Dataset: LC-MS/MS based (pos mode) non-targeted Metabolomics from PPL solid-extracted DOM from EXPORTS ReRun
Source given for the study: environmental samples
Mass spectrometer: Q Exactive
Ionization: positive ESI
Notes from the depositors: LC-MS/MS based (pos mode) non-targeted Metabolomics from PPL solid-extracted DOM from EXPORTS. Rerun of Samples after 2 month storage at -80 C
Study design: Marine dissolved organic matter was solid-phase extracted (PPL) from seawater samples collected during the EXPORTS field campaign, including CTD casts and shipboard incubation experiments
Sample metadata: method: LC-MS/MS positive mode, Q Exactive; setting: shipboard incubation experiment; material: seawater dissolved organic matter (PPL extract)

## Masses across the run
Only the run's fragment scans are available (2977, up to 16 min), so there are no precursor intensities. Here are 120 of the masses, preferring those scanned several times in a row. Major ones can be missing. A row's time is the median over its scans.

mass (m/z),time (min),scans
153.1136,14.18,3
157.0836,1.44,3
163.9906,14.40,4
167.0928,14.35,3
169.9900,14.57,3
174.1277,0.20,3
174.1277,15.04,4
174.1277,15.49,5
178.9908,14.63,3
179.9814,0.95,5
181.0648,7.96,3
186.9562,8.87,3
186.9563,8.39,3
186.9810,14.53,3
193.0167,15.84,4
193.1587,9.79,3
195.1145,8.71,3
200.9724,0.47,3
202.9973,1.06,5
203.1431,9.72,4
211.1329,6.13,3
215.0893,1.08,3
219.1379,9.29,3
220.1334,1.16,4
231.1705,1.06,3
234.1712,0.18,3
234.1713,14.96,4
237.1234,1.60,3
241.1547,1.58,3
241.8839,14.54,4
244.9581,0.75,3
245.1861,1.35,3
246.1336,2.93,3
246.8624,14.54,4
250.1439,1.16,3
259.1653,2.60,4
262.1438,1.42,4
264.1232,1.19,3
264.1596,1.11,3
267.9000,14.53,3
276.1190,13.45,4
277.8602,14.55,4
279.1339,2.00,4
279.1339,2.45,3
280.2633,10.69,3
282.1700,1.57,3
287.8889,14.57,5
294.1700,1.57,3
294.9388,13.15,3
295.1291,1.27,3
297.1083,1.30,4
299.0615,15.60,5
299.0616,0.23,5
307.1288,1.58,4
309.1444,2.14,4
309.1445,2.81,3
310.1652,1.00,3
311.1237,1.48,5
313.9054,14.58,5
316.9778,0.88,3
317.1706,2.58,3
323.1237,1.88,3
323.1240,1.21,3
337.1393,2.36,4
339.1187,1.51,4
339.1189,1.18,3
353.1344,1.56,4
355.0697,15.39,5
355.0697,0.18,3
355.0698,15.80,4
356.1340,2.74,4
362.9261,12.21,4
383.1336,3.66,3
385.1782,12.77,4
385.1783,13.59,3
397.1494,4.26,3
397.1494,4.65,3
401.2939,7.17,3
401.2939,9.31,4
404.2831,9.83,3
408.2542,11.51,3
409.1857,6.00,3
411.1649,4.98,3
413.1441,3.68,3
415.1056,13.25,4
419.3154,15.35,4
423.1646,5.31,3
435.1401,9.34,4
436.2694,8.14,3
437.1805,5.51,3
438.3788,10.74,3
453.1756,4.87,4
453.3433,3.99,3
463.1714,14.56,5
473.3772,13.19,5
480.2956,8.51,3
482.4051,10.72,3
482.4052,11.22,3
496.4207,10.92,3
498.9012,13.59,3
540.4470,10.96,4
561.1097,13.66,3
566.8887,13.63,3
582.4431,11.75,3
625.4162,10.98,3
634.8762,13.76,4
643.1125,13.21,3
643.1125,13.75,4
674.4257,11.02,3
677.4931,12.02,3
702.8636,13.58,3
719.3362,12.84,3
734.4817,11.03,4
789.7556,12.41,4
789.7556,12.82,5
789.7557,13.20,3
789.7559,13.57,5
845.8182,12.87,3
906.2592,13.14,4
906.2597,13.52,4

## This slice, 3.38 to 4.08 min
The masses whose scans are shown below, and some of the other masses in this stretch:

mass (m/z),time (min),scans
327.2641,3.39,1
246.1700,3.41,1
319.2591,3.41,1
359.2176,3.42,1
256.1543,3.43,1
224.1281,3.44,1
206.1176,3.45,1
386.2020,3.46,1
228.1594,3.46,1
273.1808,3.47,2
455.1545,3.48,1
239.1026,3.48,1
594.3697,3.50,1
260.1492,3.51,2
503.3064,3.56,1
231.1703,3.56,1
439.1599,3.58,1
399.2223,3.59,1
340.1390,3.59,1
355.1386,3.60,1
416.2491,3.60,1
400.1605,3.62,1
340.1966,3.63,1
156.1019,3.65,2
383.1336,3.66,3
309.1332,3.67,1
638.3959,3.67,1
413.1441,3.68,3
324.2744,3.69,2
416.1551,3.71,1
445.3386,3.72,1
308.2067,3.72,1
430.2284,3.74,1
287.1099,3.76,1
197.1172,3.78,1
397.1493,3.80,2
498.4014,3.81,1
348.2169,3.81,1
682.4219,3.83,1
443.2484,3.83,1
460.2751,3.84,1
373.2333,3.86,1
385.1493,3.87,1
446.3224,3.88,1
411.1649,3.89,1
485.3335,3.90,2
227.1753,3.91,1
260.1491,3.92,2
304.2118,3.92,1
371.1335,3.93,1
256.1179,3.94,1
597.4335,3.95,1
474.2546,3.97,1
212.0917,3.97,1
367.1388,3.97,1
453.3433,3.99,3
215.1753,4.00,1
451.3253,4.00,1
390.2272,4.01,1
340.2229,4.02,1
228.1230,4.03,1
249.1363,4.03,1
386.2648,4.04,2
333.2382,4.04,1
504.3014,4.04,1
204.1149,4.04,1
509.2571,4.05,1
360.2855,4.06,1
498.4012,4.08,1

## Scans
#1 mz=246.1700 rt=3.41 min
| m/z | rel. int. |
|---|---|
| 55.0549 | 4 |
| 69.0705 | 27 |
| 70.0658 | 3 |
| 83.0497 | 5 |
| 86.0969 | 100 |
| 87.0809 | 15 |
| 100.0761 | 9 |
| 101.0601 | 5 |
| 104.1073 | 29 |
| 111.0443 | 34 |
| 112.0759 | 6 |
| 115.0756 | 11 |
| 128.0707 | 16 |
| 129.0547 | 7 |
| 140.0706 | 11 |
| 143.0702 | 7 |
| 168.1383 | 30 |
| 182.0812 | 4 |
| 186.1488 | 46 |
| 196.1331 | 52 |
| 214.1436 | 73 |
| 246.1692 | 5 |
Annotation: The ion is C12H24NO4+.
Peak formulas, by exact mass:
  m/z 246.1692 C12H24NO4+ precursor
  m/z 214.1436 C11H20NO3+ (CH4O lost)
  m/z 196.1331 C11H18NO2+
  m/z 186.1488 C10H20NO2+ (C2H4O2 lost)
  m/z 168.1383 C10H18NO+ (C2H6O3 lost)
  m/z 143.0702 C7H11O3+ (C5H13NO lost)
  m/z 129.0547 C6H9O3+ (C6H15NO lost)
  m/z 128.0707 C6H10NO2+ (C6H14O2 lost)
  m/z 115.0756 C6H11O2+ (C6H13NO2 lost)
  m/z 112.0759 C6H10NO+ (C6H14O3 lost)
  m/z 111.0443 C6H7O2+
  m/z 104.1073 C5H14NO+ (C7H10O3 lost)
  m/z 101.0601 C5H9O2+ (C7H15NO2 lost)
  m/z 100.0761 C5H10NO+ (C7H14O3 lost)
  m/z 87.0809 C5H11O+ (C7H13NO3 lost)
  m/z 86.0969 C5H12N+ (C7H12O4 lost)
  m/z 83.0497 C5H7O+ (C7H17NO3 lost)
  m/z 69.0705 C5H9+ (C7H15NO4 lost)

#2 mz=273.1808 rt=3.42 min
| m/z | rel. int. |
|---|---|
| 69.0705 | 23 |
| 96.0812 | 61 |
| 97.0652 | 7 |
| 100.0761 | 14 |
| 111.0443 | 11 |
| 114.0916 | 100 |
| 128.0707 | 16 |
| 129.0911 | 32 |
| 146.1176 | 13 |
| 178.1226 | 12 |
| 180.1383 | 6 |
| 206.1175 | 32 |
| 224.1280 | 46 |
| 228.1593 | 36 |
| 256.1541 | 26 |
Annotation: The ion is C13H25N2O4+.
Peak formulas, by exact mass:
  m/z 256.1541 C13H22NO4+ (NH3 lost)
  m/z 228.1593 C12H22NO3+ (CH3NO lost)
  m/z 224.1280 C12H18NO3+
  m/z 206.1175 C12H16NO2+
  m/z 180.1383 C11H18NO+ (C2H7NO3 lost)
  m/z 178.1226 C11H16NO+
  m/z 146.1176 C7H16NO2+ (C6H9NO2 lost)
  m/z 129.0911 C7H13O2+ (C6H12N2O2 lost)
  m/z 128.0707 C6H10NO2+ (C7H15NO2 lost)
  m/z 114.0916 C6H12NO+ (C7H13NO3 lost)
  m/z 111.0443 C6H7O2+ (C7H18N2O2 lost)
  m/z 100.0761 C5H10NO+ (C8H15NO3 lost)
  m/z 97.0652 C6H9O+ (C7H16N2O3 lost)
  m/z 96.0812 C6H10N+ (C7H15NO4 lost)
  m/z 69.0705 C5H9+

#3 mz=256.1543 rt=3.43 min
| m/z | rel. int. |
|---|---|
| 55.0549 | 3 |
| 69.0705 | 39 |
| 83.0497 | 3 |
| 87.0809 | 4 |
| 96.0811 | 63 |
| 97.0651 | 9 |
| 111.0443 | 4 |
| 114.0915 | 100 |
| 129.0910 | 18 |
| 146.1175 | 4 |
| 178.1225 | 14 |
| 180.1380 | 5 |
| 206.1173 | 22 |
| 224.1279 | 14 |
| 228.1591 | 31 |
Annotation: The ion is C13H22NO4+. Class: Fatty Acyls.
Peak formulas, by exact mass:
  m/z 228.1591 C12H22NO3+ (CO lost)
  m/z 224.1279 C12H18NO3+ (CH4O lost)
  m/z 206.1173 C12H16NO2+
  m/z 180.1380 C11H18NO+ (C2H4O3 lost)
  m/z 178.1225 C11H16NO+ (C2H6O3 lost)
  m/z 129.0910 C7H13O2+ (C6H9NO2 lost)
  m/z 114.0915 C6H12NO+ (C7H10O3 lost)
  m/z 97.0651 C6H9O+ (C7H13NO3 lost)
  m/z 96.0811 C6H10N+ (C7H12O4 lost)
  m/z 69.0705 C5H9+ (C8H13NO4 lost)

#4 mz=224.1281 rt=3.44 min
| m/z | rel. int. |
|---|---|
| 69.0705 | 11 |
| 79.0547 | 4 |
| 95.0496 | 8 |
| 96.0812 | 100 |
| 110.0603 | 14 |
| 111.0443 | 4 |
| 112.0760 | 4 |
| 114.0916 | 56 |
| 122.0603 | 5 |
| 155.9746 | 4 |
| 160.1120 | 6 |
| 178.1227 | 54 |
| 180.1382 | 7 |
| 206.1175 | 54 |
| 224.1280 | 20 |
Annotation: The ion is C12H18NO3+.
Peak formulas, by exact mass:
  m/z 224.1280 C12H18NO3+ precursor
  m/z 206.1175 C12H16NO2+ (H2O lost)
  m/z 180.1382 C11H18NO+ (CO2 lost)
  m/z 178.1227 C11H16NO+ (CH2O2 lost)
  m/z 160.1120 C11H14N+ (CH2O2 + H2O lost)
  m/z 122.0603 C7H8NO+ (C5H10O2 lost)
  m/z 114.0916 C6H12NO+ (C6H6O2 lost)
  m/z 111.0443 C6H7O2+ (C6H11NO lost)
  m/z 110.0603 C6H8NO+ (C6H10O2 lost)
  m/z 96.0812 C6H10N+ (C6H8O3 lost)
  m/z 95.0496 C6H7O+ (C6H11NO2 lost)
  m/z 69.0705 C5H9+ (C7H9NO3 lost)

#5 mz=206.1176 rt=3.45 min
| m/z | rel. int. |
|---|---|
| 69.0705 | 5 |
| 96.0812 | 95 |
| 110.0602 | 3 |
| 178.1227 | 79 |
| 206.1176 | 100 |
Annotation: The ion is C12H16NO2+.
Peak formulas, by exact mass:
  m/z 206.1176 C12H16NO2+ precursor
  m/z 178.1227 C11H16NO+ (CO lost)
  m/z 96.0812 C6H10N+ (C6H6O2 lost)
  m/z 69.0705 C5H9+ (C7H7NO2 lost)

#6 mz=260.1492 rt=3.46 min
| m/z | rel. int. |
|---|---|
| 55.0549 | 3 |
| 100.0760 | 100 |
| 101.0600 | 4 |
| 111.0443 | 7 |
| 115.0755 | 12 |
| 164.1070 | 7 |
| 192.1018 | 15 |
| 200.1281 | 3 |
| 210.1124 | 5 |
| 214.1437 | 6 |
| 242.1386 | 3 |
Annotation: The ion is C12H22NO5+.
Peak formulas, by exact mass:
  m/z 214.1437 C11H20NO3+ (CH2O2 lost)
  m/z 210.1124 C11H16NO3+
  m/z 192.1018 C11H14NO2+
  m/z 164.1070 C10H14NO+
  m/z 115.0755 C6H11O2+ (C6H11NO3 lost)
  m/z 111.0443 C6H7O2+ (C6H15NO3 lost)
  m/z 100.0760 C5H10NO+ (C7H12O4 lost)

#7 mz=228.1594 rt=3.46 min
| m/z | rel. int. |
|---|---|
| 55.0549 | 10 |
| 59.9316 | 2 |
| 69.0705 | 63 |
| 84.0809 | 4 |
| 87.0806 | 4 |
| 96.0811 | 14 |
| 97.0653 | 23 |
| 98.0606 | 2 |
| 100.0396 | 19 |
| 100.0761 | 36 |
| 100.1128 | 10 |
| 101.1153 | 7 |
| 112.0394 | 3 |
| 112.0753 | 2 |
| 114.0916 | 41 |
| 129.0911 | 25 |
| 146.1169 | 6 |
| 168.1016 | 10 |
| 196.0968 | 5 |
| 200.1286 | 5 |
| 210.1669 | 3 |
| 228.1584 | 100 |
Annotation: The ion is C12H22NO3+.
Peak formulas, by exact mass:
  m/z 228.1584 C12H22NO3+ precursor
  m/z 200.1286 C10H18NO3+ (C2H4 lost)
  m/z 168.1016 C9H14NO2+ (C3H8O lost)
  m/z 146.1169 C7H16NO2+ (C5H6O lost)
  m/z 129.0911 C7H13O2+ (C5H9NO lost)
  m/z 114.0916 C6H12NO+ (C6H10O2 lost)
  m/z 112.0394 C5H6NO2+ (C7H16O lost)
  m/z 100.1128 C6H14N+ (C6H8O3 lost)
  m/z 100.0761 C5H10NO+ (C7H12O2 lost)
  m/z 100.0396 C4H6NO2+ (C8H16O lost)
  m/z 97.0653 C6H9O+ (C6H13NO2 lost)
  m/z 96.0811 C6H10N+ (C6H12O3 lost)
  m/z 87.0806 C5H11O+ (C7H11NO2 lost)
  m/z 84.0809 C5H10N+ (C7H12O3 lost)
  m/z 69.0705 C5H9+ (C7H13NO3 lost)
  m/z 55.0549 C4H7+ (C8H15NO3 lost)

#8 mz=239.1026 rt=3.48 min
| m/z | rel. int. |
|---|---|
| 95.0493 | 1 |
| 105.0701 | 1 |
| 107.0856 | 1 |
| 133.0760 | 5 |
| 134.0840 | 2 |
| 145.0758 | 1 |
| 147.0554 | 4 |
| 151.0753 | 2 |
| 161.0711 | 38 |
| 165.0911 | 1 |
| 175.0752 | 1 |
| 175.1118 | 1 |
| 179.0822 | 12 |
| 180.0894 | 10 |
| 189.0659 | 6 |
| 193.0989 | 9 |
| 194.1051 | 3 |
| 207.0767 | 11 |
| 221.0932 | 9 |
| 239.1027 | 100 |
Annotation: Ion C11H15N2O4+, likely [M+H]+ of C11H14N2O4; structure open.
Peak formulas, by exact mass:
  m/z 239.1027 C11H15N2O4+ precursor
  m/z 221.0932 C11H13N2O3+ (H2O lost)
  m/z 207.0767 C10H11N2O3+ (CH4O lost)
  m/z 189.0659 C10H9N2O2+
  m/z 180.0894 C9H12N2O2+•
  m/z 179.0822 C9H11N2O2+ (C2H4O2 lost)
  m/z 161.0711 C9H9N2O+ (C2H6O3 lost)
  m/z 151.0753 C9H11O2+ (C2H4N2O2 lost)
  m/z 147.0554 C8H7N2O+ (C3H8O3 lost)
  m/z 133.0760 C8H9N2+ (C3H6O4 lost)
Structure candidates for C11H14N2O4 [M+H]+, most likely first:
  3-[5-(3-methoxy-3-oxopropyl)pyrazin-2-yl]propanoic acid, COC(=O)CCc1cnc(CCC(=O)O)cn1 0.17
  none of these 0.83

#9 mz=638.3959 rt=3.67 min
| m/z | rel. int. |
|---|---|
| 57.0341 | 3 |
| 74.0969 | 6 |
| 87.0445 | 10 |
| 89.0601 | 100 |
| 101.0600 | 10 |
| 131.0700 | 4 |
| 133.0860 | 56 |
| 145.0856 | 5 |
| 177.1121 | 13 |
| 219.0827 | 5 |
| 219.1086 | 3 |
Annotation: Ion C27H60NO15+, likely [M+NH4]+ of C27H56O15; structure open. Class: Glycerolipids.
Peak formulas, by exact mass:
  m/z 177.1121 C8H17O4+
  m/z 145.0856 C7H13O3+
  m/z 133.0860 C6H13O3+
  m/z 101.0600 C5H9O2+
  m/z 89.0601 C4H9O2+
  m/z 87.0445 C4H7O2+
Structure candidates for C27H56O15 [M+NH4]+, most likely first:
  OCCOCCOCCOCCOCCOCCOCCOCCOCCOCCOCCOCOCCOCCO 0.11
  OCCOCCOCCOCCOCCOCCOCC(O)COCCOCCOCCOCCOCCOCCO (in silico) 0.10
  none of these 0.79

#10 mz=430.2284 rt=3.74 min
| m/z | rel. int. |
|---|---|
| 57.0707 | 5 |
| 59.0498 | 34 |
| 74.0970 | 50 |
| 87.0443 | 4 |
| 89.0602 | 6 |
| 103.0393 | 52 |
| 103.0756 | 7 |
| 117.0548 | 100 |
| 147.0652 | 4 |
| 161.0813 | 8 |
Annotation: The ion is C17H36NO11+. Class: Carboxylic acids and derivatives.
Peak formulas, by exact mass:
  m/z 161.0813 C7H13O4+
  m/z 117.0548 C5H9O3+
  m/z 103.0756 C5H11O2+
  m/z 103.0393 C4H7O3+
  m/z 89.0602 C4H9O2+
  m/z 87.0443 C4H7O2+
  m/z 59.0498 C3H7O+
  m/z 57.0707 C4H9+

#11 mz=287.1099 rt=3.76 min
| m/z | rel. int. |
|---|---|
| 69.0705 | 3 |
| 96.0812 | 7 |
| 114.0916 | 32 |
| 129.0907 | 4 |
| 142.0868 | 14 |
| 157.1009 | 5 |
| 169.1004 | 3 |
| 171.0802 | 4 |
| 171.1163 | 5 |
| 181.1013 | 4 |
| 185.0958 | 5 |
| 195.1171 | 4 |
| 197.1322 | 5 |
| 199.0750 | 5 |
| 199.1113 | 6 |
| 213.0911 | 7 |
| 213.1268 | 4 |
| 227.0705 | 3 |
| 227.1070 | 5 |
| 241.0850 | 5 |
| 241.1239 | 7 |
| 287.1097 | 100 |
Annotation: By mass alone: 114.0916 C6H12NO+, 69.0705 C5H9+.

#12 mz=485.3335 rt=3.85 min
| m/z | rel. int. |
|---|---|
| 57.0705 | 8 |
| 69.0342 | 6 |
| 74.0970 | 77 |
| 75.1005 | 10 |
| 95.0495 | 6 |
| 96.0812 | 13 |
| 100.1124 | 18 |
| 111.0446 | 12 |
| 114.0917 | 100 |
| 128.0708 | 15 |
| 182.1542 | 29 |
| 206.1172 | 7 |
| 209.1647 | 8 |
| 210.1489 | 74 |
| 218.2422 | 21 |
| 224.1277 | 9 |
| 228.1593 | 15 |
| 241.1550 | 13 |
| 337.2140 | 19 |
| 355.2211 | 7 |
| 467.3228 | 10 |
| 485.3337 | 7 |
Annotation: Ion C24H45N4O6+, likely [M+H]+ of C24H44N4O6; structure open. A better scan would help confirm this.
Peak formulas, by exact mass:
  m/z 485.3337 C24H45N4O6+ precursor
  m/z 467.3228 C24H43N4O5+ (H2O lost)
  m/z 241.1550 C12H21N2O3+
  m/z 228.1593 C12H22NO3+
  m/z 224.1277 C12H18NO3+
  m/z 210.1489 C12H20NO2+
  m/z 209.1647 C12H21N2O+
  m/z 206.1172 C12H16NO2+
  m/z 182.1542 C11H20NO+
  m/z 128.0708 C6H10NO2+
  m/z 114.0917 C6H12NO+
  m/z 111.0446 C6H7O2+
  m/z 100.1124 C6H14N+
  m/z 96.0812 C6H10N+
  m/z 95.0495 C6H7O+
  m/z 74.0970 C4H12N+
  m/z 69.0342 C4H5O+
  m/z 57.0705 C4H9+

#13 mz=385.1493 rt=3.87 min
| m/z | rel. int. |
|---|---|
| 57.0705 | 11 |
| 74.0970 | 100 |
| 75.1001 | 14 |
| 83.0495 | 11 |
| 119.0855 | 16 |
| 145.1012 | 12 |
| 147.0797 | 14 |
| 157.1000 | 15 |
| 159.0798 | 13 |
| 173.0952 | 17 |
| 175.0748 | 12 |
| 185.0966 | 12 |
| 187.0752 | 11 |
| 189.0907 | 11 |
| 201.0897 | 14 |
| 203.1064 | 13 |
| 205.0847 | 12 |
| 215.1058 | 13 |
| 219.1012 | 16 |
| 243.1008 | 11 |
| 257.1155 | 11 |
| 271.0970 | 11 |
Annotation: Ion C18H25O9+, likely [M+H]+ of C18H24O9; structure open.

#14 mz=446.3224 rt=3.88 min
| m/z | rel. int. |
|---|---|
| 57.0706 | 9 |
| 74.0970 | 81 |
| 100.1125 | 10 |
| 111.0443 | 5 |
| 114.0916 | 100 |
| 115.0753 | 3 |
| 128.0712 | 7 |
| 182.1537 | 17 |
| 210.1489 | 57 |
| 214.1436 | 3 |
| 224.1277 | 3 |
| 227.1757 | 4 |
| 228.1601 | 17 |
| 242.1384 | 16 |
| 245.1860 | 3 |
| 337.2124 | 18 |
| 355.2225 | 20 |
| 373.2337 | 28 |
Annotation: Tentatively O=C(O)CCCCCC(=O)NCCCCCCCCNC(=O)CCCCCC(=O)O or a related isomer (C22H40N2O6, [M+NH4]+). Class: Fatty Acyls.
Peak formulas, by exact mass:
  m/z 373.2337 C18H33N2O6+ (C4H11N lost)
  m/z 242.1384 C12H20NO4+
  m/z 228.1601 C12H22NO3+
  m/z 210.1489 C12H20NO2+
  m/z 182.1537 C11H20NO+
  m/z 128.0712 C6H10NO2+
  m/z 114.0916 C6H12NO+
  m/z 111.0443 C6H7O2+
  m/z 100.1125 C6H14N+
  m/z 74.0970 C4H12N+
  m/z 57.0706 C4H9+

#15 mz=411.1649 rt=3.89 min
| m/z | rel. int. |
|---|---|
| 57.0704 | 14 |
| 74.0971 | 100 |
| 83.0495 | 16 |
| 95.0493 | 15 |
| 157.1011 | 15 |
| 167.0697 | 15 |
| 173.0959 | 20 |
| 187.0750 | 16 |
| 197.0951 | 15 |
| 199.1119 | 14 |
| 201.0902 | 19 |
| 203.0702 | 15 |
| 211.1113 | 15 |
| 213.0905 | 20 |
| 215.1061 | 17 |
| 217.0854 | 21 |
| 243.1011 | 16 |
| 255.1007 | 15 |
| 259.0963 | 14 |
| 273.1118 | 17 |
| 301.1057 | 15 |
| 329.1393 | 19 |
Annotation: Best ion formula, uncertain: C20H27O9+.
Peak formulas, by exact mass:
  m/z 329.1393 C19H21O5+
  m/z 273.1118 C16H17O4+ (C4H10O5 lost)
  m/z 259.0963 C15H15O4+ (C5H12O5 lost)
  m/z 243.1011 C15H15O3+ (C5H12O6 lost)
  m/z 217.0854 C13H13O3+ (C7H14O6 lost)
  m/z 213.0905 C14H13O2+ (C6H14O7 lost)
  m/z 211.1113 C15H15O+
  m/z 203.0702 C12H11O3+
  m/z 199.1119 C14H15O+
  m/z 187.0750 C12H11O2+
  m/z 173.0959 C12H13O+
  m/z 167.0697 C9H11O3+
  m/z 157.1011 C12H13+
  m/z 95.0493 C6H7O+
  m/z 83.0495 C5H7O+
  m/z 57.0704 C4H9+

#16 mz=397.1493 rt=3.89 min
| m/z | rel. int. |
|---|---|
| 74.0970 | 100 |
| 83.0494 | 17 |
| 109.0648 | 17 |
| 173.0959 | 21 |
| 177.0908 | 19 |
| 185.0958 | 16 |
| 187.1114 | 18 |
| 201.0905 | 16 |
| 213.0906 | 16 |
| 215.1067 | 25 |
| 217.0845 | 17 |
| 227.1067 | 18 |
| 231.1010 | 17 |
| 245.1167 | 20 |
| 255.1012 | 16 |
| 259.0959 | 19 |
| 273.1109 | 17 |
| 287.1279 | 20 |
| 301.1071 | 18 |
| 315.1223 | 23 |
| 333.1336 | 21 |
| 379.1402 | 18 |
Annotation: Ion C19H25O9+, likely [M+H]+ of C19H24O9; structure open.
Peak formulas, by exact mass:
  m/z 379.1402 C19H23O8+ (H2O lost)
  m/z 333.1336 C18H21O6+ (CH2O2 + H2O lost)
  m/z 315.1223 C18H19O5+
  m/z 301.1071 C17H17O5+
  m/z 287.1279 C17H19O4+ (C2H6O5 lost)
  m/z 255.1012 C16H15O3+
  m/z 245.1167 C15H17O3+ (C4H8O6 lost)
  m/z 227.1067 C15H15O2+ (C4H10O7 lost)
  m/z 215.1067 C14H15O2+ (C5H10O7 lost)
  m/z 213.0906 C14H13O2+ (C5H12O7 lost)
  m/z 201.0905 C13H13O2+ (C6H12O7 lost)
  m/z 187.1114 C13H15O+
  m/z 185.0958 C13H13O+
  m/z 177.0908 C11H13O2+
  m/z 173.0959 C12H13O+
  m/z 109.0648 C7H9O+
  m/z 83.0494 C5H7O+

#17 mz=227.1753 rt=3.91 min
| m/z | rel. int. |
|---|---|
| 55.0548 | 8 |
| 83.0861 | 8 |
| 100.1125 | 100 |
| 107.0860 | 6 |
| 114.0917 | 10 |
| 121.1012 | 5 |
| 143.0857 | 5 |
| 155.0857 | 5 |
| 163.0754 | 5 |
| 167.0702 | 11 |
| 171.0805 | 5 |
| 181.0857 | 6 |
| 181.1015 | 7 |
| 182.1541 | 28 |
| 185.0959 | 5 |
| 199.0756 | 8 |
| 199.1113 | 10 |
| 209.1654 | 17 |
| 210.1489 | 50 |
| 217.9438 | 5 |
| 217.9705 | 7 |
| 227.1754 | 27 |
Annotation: Ion C12H23N2O2+, likely [M+H]+ of C12H22N2O2; structure open.
Peak formulas, by exact mass:
  m/z 227.1754 C12H23N2O2+ precursor
  m/z 210.1489 C12H20NO2+ (NH3 lost)
  m/z 209.1654 C12H21N2O+ (H2O lost)
  m/z 182.1541 C11H20NO+ (CH3NO lost)
  m/z 121.1012 C9H13+ (C3H10N2O2 lost)
  m/z 114.0917 C6H12NO+ (C6H11NO lost)
  m/z 107.0860 C8H11+ (C4H12N2O2 lost)
  m/z 100.1125 C6H14N+ (C6H9NO2 lost)
  m/z 83.0861 C6H11+ (C6H12N2O2 lost)
  m/z 55.0548 C4H7+ (C8H16N2O2 lost)

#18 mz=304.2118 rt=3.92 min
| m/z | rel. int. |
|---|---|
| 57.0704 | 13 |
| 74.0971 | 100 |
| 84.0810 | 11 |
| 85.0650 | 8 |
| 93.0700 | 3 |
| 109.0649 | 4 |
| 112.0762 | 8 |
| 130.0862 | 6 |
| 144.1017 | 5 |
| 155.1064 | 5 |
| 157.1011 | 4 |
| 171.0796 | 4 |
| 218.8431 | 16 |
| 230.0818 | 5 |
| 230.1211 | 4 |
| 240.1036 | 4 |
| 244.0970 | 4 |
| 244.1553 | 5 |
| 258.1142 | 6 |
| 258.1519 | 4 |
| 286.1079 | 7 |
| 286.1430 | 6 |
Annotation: Best ion formula, uncertain: C15H30NO5+.
Peak formulas, by exact mass:
  m/z 244.1553 C12H22NO4+ (C3H8O lost)
  m/z 155.1064 C9H15O2+ (C6H15NO3 lost)
  m/z 144.1017 C7H14NO2+ (C8H16O3 lost)
  m/z 130.0862 C6H12NO2+ (C9H18O3 lost)
  m/z 112.0762 C6H10NO+ (C9H20O4 lost)
  m/z 85.0650 C5H9O+
  m/z 84.0810 C5H10N+
  m/z 74.0971 C4H12N+
  m/z 57.0704 C4H9+

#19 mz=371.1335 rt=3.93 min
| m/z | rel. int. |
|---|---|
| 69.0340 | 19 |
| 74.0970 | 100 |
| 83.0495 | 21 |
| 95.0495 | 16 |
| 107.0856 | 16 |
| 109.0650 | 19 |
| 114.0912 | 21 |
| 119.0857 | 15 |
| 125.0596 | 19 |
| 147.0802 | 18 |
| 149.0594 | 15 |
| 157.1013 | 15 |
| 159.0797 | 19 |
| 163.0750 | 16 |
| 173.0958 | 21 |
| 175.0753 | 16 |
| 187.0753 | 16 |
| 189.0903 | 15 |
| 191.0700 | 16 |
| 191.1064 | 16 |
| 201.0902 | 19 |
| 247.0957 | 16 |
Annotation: Best ion formula, uncertain: C17H23O9+.
Peak formulas, by exact mass:
  m/z 191.1064 C12H15O2+ (C5H8O7 lost)
  m/z 191.0700 C11H11O3+ (C6H12O6 lost)
  m/z 187.0753 C12H11O2+ (C5H12O7 lost)
  m/z 175.0753 C11H11O2+ (C6H12O7 lost)
  m/z 173.0958 C12H13O+ (C5H10O8 lost)
  m/z 163.0750 C10H11O2+
  m/z 157.1013 C12H13+
  m/z 149.0594 C9H9O2+
  m/z 147.0802 C10H11O+
  m/z 125.0596 C7H9O2+
  m/z 119.0857 C9H11+
  m/z 109.0650 C7H9O+
  m/z 107.0856 C8H11+
  m/z 95.0495 C6H7O+
  m/z 83.0495 C5H7O+
  m/z 69.0340 C4H5O+

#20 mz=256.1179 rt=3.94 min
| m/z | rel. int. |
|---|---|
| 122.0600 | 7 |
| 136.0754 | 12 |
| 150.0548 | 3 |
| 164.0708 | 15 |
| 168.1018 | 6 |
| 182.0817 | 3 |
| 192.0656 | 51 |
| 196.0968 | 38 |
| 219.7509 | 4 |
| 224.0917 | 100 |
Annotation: Ion C12H18NO5+, likely [M+H]+ of C12H17NO5; structure open.
Peak formulas, by exact mass:
  m/z 224.0917 C11H14NO4+ (CH4O lost)
  m/z 196.0968 C10H14NO3+ (C2H4O2 lost)
  m/z 192.0656 C10H10NO3+
  m/z 168.1018 C9H14NO2+ (C3H4O3 lost)
  m/z 164.0708 C9H10NO2+ (C3H8O3 lost)
  m/z 136.0754 C8H10NO+ (C4H8O4 lost)
  m/z 122.0600 C7H8NO+ (C5H10O4 lost)
Structure candidates for C12H17NO5 [M+H]+, most likely first:
  COC(=O)CCC1(C)C=C(CC(=O)OC)NC1=O 0.08
  COC(=O)C=C1CNC(=O)C1(C)CCC(=O)OC 0.06
  COC(=O)CCC1C(=O)NC2(C)OC(=O)CC12C 0.04
  none of these 0.82

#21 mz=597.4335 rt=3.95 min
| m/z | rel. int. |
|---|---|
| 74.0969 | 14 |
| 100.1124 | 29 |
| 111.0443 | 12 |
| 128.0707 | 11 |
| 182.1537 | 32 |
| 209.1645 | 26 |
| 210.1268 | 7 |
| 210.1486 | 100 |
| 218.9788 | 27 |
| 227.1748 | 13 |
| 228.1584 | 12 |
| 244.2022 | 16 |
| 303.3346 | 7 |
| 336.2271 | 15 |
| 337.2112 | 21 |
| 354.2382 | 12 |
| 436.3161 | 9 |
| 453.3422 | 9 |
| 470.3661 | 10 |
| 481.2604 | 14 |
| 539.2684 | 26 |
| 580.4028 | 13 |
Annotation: Ion C30H57N6O6+, likely [M+H]+ of C30H56N6O6; structure open. Class: Fatty Acyls.
Peak formulas, by exact mass:
  m/z 354.2382 C16H30N6O3+•
  m/z 337.2112 C16H27N5O3+•
  m/z 244.2022 C12H26N3O2+
  m/z 210.1486 C12H20NO2+
  m/z 209.1645 C12H21N2O+
  m/z 182.1537 C11H20NO+
  m/z 128.0707 C6H10NO2+
  m/z 111.0443 C6H7O2+
  m/z 100.1124 C6H14N+
  m/z 74.0969 C4H12N+
Structure candidates for C30H56N6O6 [M+H]+, most likely first:
  NC(=O)CCCCC(=O)NCCCCCCNC(=O)CCCCC(=O)NCCCCCCNC(=O)CCCCC(N)=O (in silico) 0.14
  none of these 0.86

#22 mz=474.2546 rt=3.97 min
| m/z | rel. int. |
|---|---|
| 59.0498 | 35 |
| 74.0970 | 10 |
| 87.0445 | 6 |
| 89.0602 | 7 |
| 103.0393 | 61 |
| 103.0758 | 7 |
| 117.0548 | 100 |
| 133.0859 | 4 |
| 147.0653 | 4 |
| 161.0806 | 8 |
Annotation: Likely COC(=O)COCCOCCOCCOCCOCCOCCOCCOCC(=O)O (C19H36O12, [M+NH4]+). Class: Carboxylic acids and derivatives.
Peak formulas, by exact mass:
  m/z 161.0806 C7H13O4+ (*CCOCCOCC(=O)OC)
  m/z 147.0653 C6H11O4+
  m/z 133.0859 C6H13O3+
  m/z 117.0548 C5H9O3+ (*CCOCC(=O)OC)
  m/z 103.0758 C5H11O2+
  m/z 103.0393 C4H7O3+
  m/z 89.0602 C4H9O2+
  m/z 87.0445 C4H7O2+
  m/z 59.0498 C3H7O+
Structure candidates for C19H36O12 [M+NH4]+, most likely first:
  COC(=O)COCCOCCOCCOCCOCCOCCOCCOCC(=O)O 0.71
  none of these 0.29

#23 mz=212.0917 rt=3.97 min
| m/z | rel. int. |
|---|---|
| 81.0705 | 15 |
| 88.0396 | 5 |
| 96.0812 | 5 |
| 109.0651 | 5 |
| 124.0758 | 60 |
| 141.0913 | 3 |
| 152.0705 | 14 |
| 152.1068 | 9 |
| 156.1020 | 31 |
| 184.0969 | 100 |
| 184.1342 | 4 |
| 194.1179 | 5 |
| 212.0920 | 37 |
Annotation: The ion is C10H14NO4+.
Peak formulas, by exact mass:
  m/z 212.0920 C10H14NO4+ precursor
  m/z 184.0969 C9H14NO3+ (CO lost)
  m/z 156.1020 C8H14NO2+ (C2O2 lost)
  m/z 152.0705 C8H10NO2+ (C2H4O2 lost)
  m/z 124.0758 C7H10NO+ (C3H4O3 lost)
  m/z 109.0651 C7H9O+ (C3H5NO3 lost)
  m/z 96.0812 C6H10N+ (C4H4O4 lost)
  m/z 88.0396 C3H6NO2+ (C7H8O2 lost)
  m/z 81.0705 C6H9+ (C4H5NO4 lost)

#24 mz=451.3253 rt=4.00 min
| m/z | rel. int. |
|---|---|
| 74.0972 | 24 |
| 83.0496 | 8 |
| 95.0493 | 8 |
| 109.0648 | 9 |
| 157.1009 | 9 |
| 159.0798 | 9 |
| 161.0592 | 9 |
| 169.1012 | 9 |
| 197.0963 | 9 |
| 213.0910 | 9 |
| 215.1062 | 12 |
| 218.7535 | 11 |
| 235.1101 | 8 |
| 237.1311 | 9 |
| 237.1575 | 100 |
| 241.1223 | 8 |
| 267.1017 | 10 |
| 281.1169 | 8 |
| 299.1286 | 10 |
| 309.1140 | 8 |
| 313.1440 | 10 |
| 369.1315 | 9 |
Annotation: Ion C22H44N4NaO4+, likely [2M+Na]+ of C11H22N2O2; structure open. Class: Fatty Acyls. Another ion of the same compound would help confirm this.
Peak formulas, by exact mass:
  m/z 241.1223 C16H17O2+
  m/z 237.1575 C11H22N2NaO2+
  m/z 215.1062 C14H15O2+
  m/z 213.0910 C14H13O2+
  m/z 197.0963 C14H13O+
  m/z 169.1012 C13H13+
  m/z 161.0592 C10H9O2+
  m/z 157.1009 C12H13+
  m/z 109.0648 C7H9O+
  m/z 95.0493 C6H7O+
  m/z 83.0496 C5H7O+
  m/z 74.0972 C4H12N+

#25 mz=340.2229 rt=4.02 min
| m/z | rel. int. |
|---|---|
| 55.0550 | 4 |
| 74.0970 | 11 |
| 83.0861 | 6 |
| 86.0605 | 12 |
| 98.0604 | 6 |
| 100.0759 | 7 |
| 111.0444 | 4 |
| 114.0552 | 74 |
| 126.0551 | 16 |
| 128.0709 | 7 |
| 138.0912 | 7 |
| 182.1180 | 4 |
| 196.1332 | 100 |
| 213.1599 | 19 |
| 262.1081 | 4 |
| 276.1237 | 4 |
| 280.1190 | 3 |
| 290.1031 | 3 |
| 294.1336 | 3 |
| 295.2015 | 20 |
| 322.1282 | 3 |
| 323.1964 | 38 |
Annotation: Best ion formula, uncertain: C17H30N3O4+.
Peak formulas, by exact mass:
  m/z 323.1964 C17H27N2O4+ (NH3 lost)
  m/z 295.2015 C16H27N2O3+ (CH3NO lost)
  m/z 213.1599 C11H21N2O2+ (C6H9NO2 lost)
  m/z 196.1332 C11H18NO2+ (C6H12N2O2 lost)
  m/z 182.1180 C10H16NO2+ (C7H14N2O2 lost)
  m/z 138.0912 C8H12NO+
  m/z 128.0709 C6H10NO2+
  m/z 126.0551 C6H8NO2+
  m/z 114.0552 C5H8NO2+
  m/z 111.0444 C6H7O2+
  m/z 100.0759 C5H10NO+
  m/z 98.0604 C5H8NO+
  m/z 86.0605 C4H8NO+
  m/z 83.0861 C6H11+
  m/z 74.0970 C4H12N+
  m/z 55.0550 C4H7+

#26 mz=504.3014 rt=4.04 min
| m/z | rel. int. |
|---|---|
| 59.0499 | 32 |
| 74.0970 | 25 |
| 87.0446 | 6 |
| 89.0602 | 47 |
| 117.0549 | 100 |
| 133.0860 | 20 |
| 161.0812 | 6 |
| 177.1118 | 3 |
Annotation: The ion is C21H46NO12+.
Peak formulas, by exact mass:
  m/z 161.0812 C7H13O4+
  m/z 133.0860 C6H13O3+
  m/z 117.0549 C5H9O3+
  m/z 89.0602 C4H9O2+
  m/z 87.0446 C4H7O2+
  m/z 59.0499 C3H7O+

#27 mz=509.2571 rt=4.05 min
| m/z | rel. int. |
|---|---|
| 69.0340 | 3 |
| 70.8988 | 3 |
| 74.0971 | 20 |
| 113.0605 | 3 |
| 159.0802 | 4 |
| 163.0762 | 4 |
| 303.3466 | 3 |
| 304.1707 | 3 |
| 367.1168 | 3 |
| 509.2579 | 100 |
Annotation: The ion is C21H42NaO12+. Another ion of the same compound would help confirm this.

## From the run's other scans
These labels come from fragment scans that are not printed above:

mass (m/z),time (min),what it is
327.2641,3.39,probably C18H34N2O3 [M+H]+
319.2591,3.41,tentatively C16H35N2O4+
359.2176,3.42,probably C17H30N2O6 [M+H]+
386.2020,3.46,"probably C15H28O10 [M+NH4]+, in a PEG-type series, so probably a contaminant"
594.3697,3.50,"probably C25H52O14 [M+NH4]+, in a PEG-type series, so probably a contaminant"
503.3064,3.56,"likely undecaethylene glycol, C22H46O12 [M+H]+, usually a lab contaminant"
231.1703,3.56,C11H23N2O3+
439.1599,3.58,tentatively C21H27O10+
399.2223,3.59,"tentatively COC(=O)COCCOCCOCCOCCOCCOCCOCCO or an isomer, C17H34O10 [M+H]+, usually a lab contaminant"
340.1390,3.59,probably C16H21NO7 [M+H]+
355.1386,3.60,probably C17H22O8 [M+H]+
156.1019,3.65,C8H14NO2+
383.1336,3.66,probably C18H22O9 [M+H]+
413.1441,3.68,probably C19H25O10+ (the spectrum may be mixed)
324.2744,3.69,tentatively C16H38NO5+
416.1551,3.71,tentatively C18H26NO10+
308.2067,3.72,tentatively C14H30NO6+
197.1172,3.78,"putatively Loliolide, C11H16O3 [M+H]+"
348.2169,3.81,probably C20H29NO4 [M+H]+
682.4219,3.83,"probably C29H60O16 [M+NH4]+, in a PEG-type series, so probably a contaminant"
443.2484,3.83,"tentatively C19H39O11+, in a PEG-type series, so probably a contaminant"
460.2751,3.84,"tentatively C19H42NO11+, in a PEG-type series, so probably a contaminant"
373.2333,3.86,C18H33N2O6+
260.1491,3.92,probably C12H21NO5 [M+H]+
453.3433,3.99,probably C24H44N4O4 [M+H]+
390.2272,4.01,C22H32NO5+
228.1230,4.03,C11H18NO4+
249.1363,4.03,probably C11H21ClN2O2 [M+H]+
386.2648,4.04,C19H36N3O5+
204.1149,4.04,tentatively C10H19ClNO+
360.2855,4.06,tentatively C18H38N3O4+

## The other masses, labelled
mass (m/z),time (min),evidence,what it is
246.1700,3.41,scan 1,C12H24NO4+
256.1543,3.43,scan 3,C13H22NO4+
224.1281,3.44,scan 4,C12H18NO3+
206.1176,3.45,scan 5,C12H16NO2+
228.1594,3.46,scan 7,C12H22NO3+
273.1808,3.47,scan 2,C13H25N2O4+
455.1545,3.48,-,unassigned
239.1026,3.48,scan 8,probably C11H14N2O4 [M+H]+
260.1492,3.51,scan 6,C12H22NO5+
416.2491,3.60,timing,"probably [M+NH4]+ of the molecule that gives 399.2223 (tentatively COC(=O)COCCOCCOCCOCCOCCOCCOCCO or an isomer), usually a lab contaminant"
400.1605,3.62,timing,probably [M+NH4]+ of the molecule that gives 383.1336 (C18H22O9)
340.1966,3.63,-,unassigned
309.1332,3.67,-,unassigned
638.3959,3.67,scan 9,"probably C27H56O15 [M+NH4]+, in a PEG-type series, so probably a contaminant"
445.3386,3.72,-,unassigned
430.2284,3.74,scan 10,"C17H36NO11+, in a PEG-type series, so probably a contaminant"
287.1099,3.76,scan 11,unassigned
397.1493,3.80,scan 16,probably C19H24O9 [M+H]+
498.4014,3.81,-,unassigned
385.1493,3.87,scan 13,probably C18H24O9 [M+H]+
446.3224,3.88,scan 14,"tentatively O=C(O)CCCCCC(=O)NCCCCCCCCNC(=O)CCCCCC(=O)O or an isomer, C22H40N2O6 [M+NH4]+"
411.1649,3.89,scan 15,tentatively C20H27O9+
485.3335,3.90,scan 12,probably C24H44N4O6 [M+H]+
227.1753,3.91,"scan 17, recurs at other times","probably C12H22N2O2 [M+H]+ (perhaps background, or a peak's tail)"
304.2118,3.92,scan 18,tentatively C15H30NO5+
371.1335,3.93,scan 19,tentatively C17H23O9+
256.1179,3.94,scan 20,probably C12H17NO5 [M+H]+
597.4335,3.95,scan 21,probably C30H56N6O6 [M+H]+
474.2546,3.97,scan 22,"likely COC(=O)COCCOCCOCCOCCOCCOCCOCCOCC(=O)O, C19H36O12 [M+NH4]+, usually a lab contaminant"
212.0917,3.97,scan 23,C10H14NO4+
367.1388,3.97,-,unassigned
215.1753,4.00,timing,probably [M+H]+ of the molecule that gives 451.3253 (C11H22N2O2)
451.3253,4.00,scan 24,probably C11H22N2O2 [2M+Na]+
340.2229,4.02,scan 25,tentatively C17H30N3O4+
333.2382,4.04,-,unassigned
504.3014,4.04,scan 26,"C21H46NO12+, in a PEG-type series, so probably a contaminant"
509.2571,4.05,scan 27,probably C21H42NaO12+
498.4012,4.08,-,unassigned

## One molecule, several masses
- At 3.59 min, 2 masses probably come from one molecule, tentatively COC(=O)COCCOCCOCCOCCOCCOCCOCCO or an isomer (C17H34O10), usually a lab contaminant: 399.2223 [M+H]+ and 416.2491 [M+NH4]+.
- At 3.66 min, 2 masses probably come from one molecule, C18H22O9: 383.1336 [M+H]+ and 400.1605 [M+NH4]+.
- At 4.00 min, 2 masses probably come from one molecule, C11H22N2O2: 451.3253 [2M+Na]+ and 215.1753 [M+H]+.